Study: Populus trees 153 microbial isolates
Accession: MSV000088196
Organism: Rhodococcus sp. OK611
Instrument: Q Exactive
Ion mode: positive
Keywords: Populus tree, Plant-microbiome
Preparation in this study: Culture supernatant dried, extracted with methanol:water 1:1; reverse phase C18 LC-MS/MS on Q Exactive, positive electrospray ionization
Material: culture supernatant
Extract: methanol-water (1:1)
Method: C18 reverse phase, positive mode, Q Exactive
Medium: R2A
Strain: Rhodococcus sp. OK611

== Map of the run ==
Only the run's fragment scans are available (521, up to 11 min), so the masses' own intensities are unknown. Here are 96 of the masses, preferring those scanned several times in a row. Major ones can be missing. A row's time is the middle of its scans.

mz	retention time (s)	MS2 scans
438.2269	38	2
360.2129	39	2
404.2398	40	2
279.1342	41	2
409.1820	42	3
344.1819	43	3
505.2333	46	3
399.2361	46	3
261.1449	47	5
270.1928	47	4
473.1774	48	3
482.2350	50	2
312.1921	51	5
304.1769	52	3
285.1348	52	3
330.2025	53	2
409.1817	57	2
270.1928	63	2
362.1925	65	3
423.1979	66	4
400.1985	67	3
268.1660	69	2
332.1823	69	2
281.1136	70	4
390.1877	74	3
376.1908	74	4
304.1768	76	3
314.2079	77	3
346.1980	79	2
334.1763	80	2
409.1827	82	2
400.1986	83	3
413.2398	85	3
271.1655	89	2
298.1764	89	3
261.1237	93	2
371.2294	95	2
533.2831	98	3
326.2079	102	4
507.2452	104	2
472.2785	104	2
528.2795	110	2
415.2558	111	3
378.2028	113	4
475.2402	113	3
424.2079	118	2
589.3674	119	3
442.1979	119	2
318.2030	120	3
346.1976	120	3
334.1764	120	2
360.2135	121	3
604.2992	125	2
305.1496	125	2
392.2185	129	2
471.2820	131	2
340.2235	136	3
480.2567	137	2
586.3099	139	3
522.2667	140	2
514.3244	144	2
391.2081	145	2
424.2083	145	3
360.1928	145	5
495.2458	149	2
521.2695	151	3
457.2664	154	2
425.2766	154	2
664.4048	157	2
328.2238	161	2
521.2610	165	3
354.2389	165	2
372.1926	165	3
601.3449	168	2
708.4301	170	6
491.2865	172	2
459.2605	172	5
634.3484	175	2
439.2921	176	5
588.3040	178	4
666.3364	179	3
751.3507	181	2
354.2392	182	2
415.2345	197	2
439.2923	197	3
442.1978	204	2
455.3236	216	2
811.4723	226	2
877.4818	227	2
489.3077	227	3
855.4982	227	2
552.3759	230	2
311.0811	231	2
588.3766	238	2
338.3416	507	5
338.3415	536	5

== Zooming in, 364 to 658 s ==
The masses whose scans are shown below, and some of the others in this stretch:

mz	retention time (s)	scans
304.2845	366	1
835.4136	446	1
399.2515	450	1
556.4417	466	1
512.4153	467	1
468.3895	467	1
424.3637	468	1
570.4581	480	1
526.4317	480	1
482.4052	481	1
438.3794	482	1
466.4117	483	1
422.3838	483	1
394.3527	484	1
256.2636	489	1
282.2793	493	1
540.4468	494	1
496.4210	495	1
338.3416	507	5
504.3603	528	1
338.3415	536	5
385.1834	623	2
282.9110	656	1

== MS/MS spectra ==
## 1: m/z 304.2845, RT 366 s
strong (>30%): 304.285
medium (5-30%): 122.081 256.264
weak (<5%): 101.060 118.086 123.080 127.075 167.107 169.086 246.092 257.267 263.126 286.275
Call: [M+H]+ of C17H37NO3; a weak lead is N,N-bis(2-hydroxyethyl)tridecan-1-amine oxide, CCCCCCCCCCCCC[N+]([O-])(CCO)CCO or something close to it. Class: Organonitrogen compounds.
Fragment ions: 101.060 C5H9O2+ | 118.086 C5H12NO2+ | 122.081 C4H12NO3+ | 123.080 C8H11O+ | 127.075 C7H11O2+ | 256.264 C16H34NO+ loss of CH4O2 | 286.275 C17H36NO2+ loss of H2O | 304.285 C17H38NO3+ precursor

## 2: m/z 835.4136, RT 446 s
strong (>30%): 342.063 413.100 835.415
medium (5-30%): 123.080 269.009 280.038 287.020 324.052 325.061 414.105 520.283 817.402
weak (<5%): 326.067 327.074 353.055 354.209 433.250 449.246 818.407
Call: Precursor loses H2O to 817.402. By mass alone: 123.080 C8H11O+.

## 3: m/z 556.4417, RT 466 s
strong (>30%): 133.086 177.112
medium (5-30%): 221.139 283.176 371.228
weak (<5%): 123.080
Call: [M+NH4]+ of C28H58O9; a weak lead is Octaethylene glycol monododecyl ether, CCCCCCCCCCCCOCCOCCOCCOCCOCCOCCOCCOCCO or something close to it.
Fragment ions: 123.080 C8H11O+ | 133.086 C6H13O3+ | 177.112 C8H17O4+ | 221.139 C10H21O5+ | 283.176 C12H27O7+ | 371.228 C16H35O9+

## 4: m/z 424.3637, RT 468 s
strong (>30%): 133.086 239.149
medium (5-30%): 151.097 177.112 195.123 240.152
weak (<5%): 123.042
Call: Likely Laureth-5, CCCCCCCCCCCCOCCOCCOCCOCCOCCO or a close isomer (C22H46O6, [M+NH4]+). Class: Organooxygen compounds.
Chance of each structure for C22H46O6 [M+NH4]+: Laureth-5, CCCCCCCCCCCCOCCOCCOCCOCCOCCO 0.44 | CCCCCCCCCCC(C)OCCOCCOCCOCCOCCO 0.17 | CCCCCCCCCC(CC)OCCOCCOCCOCCOCCO 0.04 | CCCCCCCC(CCCC)OCCOCCOCCOCCOCCO 0.03 | other 0.32
Fragment ions: 151.097 C6H15O4+ | 195.123 C8H19O5+ | 239.149 C10H23O6+

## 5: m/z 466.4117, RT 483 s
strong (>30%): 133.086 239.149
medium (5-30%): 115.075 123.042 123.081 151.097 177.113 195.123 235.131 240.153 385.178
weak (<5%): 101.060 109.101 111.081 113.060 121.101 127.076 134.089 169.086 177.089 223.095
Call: Ion formula probably C25H56NO6+.
Chance of each structure for C25H52O6 [M+NH4]+: CCCCCCCCCCCCCCCOCCOCCOCCOCCOCCO 0.22 | CCCCCCCCCCCCCC(C)OCCOCCOCCOCCOCCO (in silico) 0.03 | other 0.75
Fragment ions: 101.060 C5H9O2+ | 109.101 C8H13+ | 111.081 C7H11O+ | 113.060 C6H9O2+ | 115.075 C6H11O2+ | 121.101 C9H13+ | 123.081 C8H11O+ | 127.076 C7H11O2+ | 151.097 C6H15O4+ | 169.086 C9H13O3+ | 195.123 C8H19O5+ | 239.149 C10H23O6+

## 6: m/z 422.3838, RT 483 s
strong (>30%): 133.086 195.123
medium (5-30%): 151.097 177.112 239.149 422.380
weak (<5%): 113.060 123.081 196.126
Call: C23H52NO5+; most likely C23H48O5 as [M+NH4]+. No structure assigned. Class: Organooxygen compounds.
Chance of each structure for C23H48O5 [M+NH4]+: 2-[2-[2-(2-pentadecoxyethoxy)ethoxy]ethoxy]ethanol, CCCCCCCCCCCCCCCOCCOCCOCCOCCO 0.48 | other 0.52
Fragment ions: 113.060 C6H9O2+ | 123.081 C8H11O+ | 151.097 C6H15O4+ | 195.123 C8H19O5+ | 422.380 C23H52NO5+ precursor

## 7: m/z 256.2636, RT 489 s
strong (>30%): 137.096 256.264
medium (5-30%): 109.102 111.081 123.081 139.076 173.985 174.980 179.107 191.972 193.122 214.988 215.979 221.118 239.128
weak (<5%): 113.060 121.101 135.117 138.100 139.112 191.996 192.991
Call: Composition C16H34NO+; not identified further. May be an in-source fragment.

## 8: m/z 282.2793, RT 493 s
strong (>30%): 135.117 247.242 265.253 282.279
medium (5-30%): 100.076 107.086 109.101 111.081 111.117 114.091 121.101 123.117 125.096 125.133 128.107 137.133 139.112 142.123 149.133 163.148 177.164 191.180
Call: A weak lead: FA 18:1 amide, C18H35NO, [M+H]+.
Fragment ions: 100.076 C5H10NO+ | 107.086 C8H11+ | 109.101 C8H13+ | 111.081 C7H11O+ | 111.117 C8H15+ | 114.091 C6H12NO+ | 121.101 C9H13+ | 123.117 C9H15+ | 125.096 C8H13O+ | 125.133 C9H17+ | 128.107 C7H14NO+ | 135.117 C10H15+ | 137.133 C10H17+ | 139.112 C9H15O+ | 142.123 C8H16NO+ | 149.133 C11H17+ | 247.242 C18H31+ loss of H2O + NH3 | 265.253 C18H33O+ loss of NH3 | 282.279 C18H36NO+ precursor

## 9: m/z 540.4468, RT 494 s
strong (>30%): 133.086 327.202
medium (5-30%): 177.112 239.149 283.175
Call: [M+NH4]+ of C28H58O8; a weak lead is CCCCCCCCCCCCCCOCCOCCOCCOCCOCCOCCOCCO or something close to it. Class: Organooxygen compounds.
Fragment ions: 239.149 C10H23O6+ | 283.175 C12H27O7+ | 327.202 C14H31O8+

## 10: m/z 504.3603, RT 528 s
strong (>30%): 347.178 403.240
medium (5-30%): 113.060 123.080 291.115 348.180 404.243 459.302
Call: Precursor loses C2H7N to 459.302. By mass alone: 123.080 C8H11O+, 113.060 C6H9O2+.

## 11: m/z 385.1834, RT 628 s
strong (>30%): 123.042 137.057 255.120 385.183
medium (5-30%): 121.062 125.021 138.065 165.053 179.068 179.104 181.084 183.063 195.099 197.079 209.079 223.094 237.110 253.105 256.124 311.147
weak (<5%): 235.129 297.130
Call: Ion formula probably C17H30NaO8+.
Fragment ions: 121.062 C6H10NaO+ | 123.042 C5H8NaO2+ | 125.021 C4H6NaO3+ | 137.057 C6H10NaO2+ | 165.053 C7H10NaO3+ | 179.068 C8H12NaO3+ | 179.104 C9H16NaO2+ | 181.084 C8H14NaO3+ | 183.063 C7H12NaO4+ | 195.099 C9H16NaO3+ | 197.079 C8H14NaO4+ | 209.079 C9H14NaO4+ | 223.094 C10H16NaO4+ | 237.110 C11H18NaO4+ | 253.105 C11H18NaO5+ | 255.120 C11H20NaO5+ | 297.130 C13H22NaO6+ loss of C4H8O2 | 311.147 C14H24NaO6+ loss of C3H6O2 | 385.183 C17H30NaO8+ precursor

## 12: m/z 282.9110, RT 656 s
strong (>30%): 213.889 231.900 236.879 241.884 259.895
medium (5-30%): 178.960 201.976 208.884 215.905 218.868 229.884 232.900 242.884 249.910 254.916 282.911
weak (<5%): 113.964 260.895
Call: Likely inorganic or metal-containing ion.

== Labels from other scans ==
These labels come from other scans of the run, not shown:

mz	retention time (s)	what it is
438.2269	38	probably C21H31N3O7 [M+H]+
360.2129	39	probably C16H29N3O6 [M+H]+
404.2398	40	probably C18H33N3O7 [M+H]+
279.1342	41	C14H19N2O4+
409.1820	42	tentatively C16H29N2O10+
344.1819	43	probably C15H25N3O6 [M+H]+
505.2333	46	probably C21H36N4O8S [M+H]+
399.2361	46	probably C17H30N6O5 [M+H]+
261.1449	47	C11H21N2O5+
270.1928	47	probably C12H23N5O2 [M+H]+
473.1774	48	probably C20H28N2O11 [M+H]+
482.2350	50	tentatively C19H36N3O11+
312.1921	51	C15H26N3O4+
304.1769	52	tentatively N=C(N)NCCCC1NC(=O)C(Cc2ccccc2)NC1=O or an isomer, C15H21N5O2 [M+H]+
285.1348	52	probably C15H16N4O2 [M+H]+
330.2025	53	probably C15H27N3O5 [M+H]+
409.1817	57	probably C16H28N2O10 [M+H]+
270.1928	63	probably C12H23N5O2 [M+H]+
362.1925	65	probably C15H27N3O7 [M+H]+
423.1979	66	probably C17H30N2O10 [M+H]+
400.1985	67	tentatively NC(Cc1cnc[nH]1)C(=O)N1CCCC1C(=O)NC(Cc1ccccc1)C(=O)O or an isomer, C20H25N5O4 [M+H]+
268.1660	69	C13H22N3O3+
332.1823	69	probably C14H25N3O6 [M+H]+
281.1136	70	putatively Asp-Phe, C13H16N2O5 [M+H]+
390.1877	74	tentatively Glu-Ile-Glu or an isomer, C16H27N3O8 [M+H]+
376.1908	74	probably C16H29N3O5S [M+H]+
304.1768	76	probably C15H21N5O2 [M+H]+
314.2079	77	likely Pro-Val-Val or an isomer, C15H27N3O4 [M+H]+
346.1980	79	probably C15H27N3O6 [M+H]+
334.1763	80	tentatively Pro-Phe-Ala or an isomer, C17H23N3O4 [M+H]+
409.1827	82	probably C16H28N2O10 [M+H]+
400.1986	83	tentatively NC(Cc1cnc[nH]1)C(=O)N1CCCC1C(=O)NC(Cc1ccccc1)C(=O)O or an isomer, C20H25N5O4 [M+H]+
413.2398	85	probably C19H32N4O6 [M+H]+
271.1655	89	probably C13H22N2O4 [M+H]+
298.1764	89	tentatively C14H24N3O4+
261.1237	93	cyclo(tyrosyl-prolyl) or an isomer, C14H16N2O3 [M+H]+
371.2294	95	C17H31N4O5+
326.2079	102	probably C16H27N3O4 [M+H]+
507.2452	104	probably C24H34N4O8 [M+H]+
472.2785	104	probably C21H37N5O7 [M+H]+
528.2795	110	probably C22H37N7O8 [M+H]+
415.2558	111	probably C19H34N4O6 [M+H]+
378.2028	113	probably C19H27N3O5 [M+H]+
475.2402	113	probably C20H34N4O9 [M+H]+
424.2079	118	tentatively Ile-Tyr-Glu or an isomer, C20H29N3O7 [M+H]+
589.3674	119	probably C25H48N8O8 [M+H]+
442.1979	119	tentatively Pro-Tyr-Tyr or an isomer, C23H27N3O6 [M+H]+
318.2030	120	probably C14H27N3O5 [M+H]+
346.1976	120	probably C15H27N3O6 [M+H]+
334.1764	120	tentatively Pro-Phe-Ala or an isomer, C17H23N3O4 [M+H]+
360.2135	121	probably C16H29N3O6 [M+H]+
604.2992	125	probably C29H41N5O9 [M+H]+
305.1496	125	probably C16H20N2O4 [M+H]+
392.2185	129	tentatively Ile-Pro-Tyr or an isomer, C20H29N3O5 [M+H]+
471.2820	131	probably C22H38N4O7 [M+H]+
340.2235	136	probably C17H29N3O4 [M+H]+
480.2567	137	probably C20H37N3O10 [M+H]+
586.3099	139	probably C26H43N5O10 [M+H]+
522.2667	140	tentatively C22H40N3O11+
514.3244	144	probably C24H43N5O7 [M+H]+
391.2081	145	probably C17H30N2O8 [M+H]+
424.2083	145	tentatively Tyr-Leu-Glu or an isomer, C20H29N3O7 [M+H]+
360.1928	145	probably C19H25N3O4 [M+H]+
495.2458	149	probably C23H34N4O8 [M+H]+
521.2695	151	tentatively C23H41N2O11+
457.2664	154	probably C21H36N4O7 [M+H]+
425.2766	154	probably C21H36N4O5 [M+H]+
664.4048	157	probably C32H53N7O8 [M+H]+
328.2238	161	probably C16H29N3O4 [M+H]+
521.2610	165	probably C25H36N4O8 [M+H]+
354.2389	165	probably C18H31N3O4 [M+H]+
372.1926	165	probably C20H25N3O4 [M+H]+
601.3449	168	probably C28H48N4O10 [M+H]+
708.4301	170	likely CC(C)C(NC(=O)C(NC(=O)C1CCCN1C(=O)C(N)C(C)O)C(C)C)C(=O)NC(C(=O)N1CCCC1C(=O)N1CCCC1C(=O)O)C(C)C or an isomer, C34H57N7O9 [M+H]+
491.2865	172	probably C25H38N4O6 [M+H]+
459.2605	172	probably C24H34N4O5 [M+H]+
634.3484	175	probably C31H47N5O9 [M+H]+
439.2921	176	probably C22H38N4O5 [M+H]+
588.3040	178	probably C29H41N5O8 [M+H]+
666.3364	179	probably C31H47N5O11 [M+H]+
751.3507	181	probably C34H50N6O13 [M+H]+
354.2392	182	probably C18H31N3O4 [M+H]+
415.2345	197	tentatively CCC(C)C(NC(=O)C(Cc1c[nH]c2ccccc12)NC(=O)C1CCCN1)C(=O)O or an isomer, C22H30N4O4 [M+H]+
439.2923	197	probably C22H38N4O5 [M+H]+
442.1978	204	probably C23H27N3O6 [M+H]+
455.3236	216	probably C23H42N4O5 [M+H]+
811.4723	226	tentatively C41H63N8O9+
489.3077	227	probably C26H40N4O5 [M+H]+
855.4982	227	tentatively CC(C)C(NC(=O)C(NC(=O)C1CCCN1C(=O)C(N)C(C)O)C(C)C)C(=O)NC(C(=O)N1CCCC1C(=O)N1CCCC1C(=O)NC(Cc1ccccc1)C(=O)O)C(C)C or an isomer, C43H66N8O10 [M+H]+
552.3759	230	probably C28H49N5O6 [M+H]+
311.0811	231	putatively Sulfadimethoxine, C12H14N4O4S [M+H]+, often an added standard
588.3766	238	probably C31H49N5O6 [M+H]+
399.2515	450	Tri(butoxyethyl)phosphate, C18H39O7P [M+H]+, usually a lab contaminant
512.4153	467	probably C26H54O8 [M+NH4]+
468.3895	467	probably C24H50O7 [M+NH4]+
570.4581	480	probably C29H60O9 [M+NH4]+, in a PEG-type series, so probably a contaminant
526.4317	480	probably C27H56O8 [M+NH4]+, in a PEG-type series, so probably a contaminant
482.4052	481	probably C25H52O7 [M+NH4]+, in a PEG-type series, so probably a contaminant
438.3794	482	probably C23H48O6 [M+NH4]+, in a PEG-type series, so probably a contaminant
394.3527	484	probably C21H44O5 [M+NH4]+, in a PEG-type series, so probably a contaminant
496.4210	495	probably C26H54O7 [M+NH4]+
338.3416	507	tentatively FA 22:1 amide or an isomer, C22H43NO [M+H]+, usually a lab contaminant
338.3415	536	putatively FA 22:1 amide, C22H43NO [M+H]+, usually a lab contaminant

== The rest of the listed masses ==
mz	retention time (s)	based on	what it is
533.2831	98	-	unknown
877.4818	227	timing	probably [M+Na]+ of the molecule that gives 855.4982 (C43H66N8O10)
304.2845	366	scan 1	tentatively N,N-bis(2-hydroxyethyl)tridecan-1-amine oxide or an isomer, C17H37NO3 [M+H]+, usually a lab contaminant
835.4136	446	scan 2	unknown
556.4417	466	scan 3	tentatively Octaethylene glycol monododecyl ether or an isomer, C28H58O9 [M+NH4]+, usually a lab contaminant
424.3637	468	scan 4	likely Laureth-5 or an isomer, C22H46O6 [M+NH4]+, usually a lab contaminant
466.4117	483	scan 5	tentatively C25H56NO6+
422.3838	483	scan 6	probably C23H48O5 [M+NH4]+
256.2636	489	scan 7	probably C16H34NO+
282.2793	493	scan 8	tentatively FA 18:1 amide, C18H35NO [M+H]+, usually a lab contaminant
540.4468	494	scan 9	tentatively CCCCCCCCCCCCCCOCCOCCOCCOCCOCCOCCOCCO or an isomer, C28H58O8 [M+NH4]+, usually a lab contaminant
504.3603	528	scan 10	unknown
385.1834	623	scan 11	tentatively C17H30NaO8+
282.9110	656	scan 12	probably an inorganic or metal-containing ion

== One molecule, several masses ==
- At 227 s, 2 masses probably come from one molecule, tentatively CC(C)C(NC(=O)C(NC(=O)C1CCCN1C(=O)C(N)C(C)O)C(C)C)C(=O)NC(C(=O)N1CCCC1C(=O)N1CCCC1C(=O)NC(Cc1ccccc1)C(=O)O)C(C)C or an isomer (C43H66N8O10): 855.4982 [M+H]+ and 877.4818 [M+Na]+.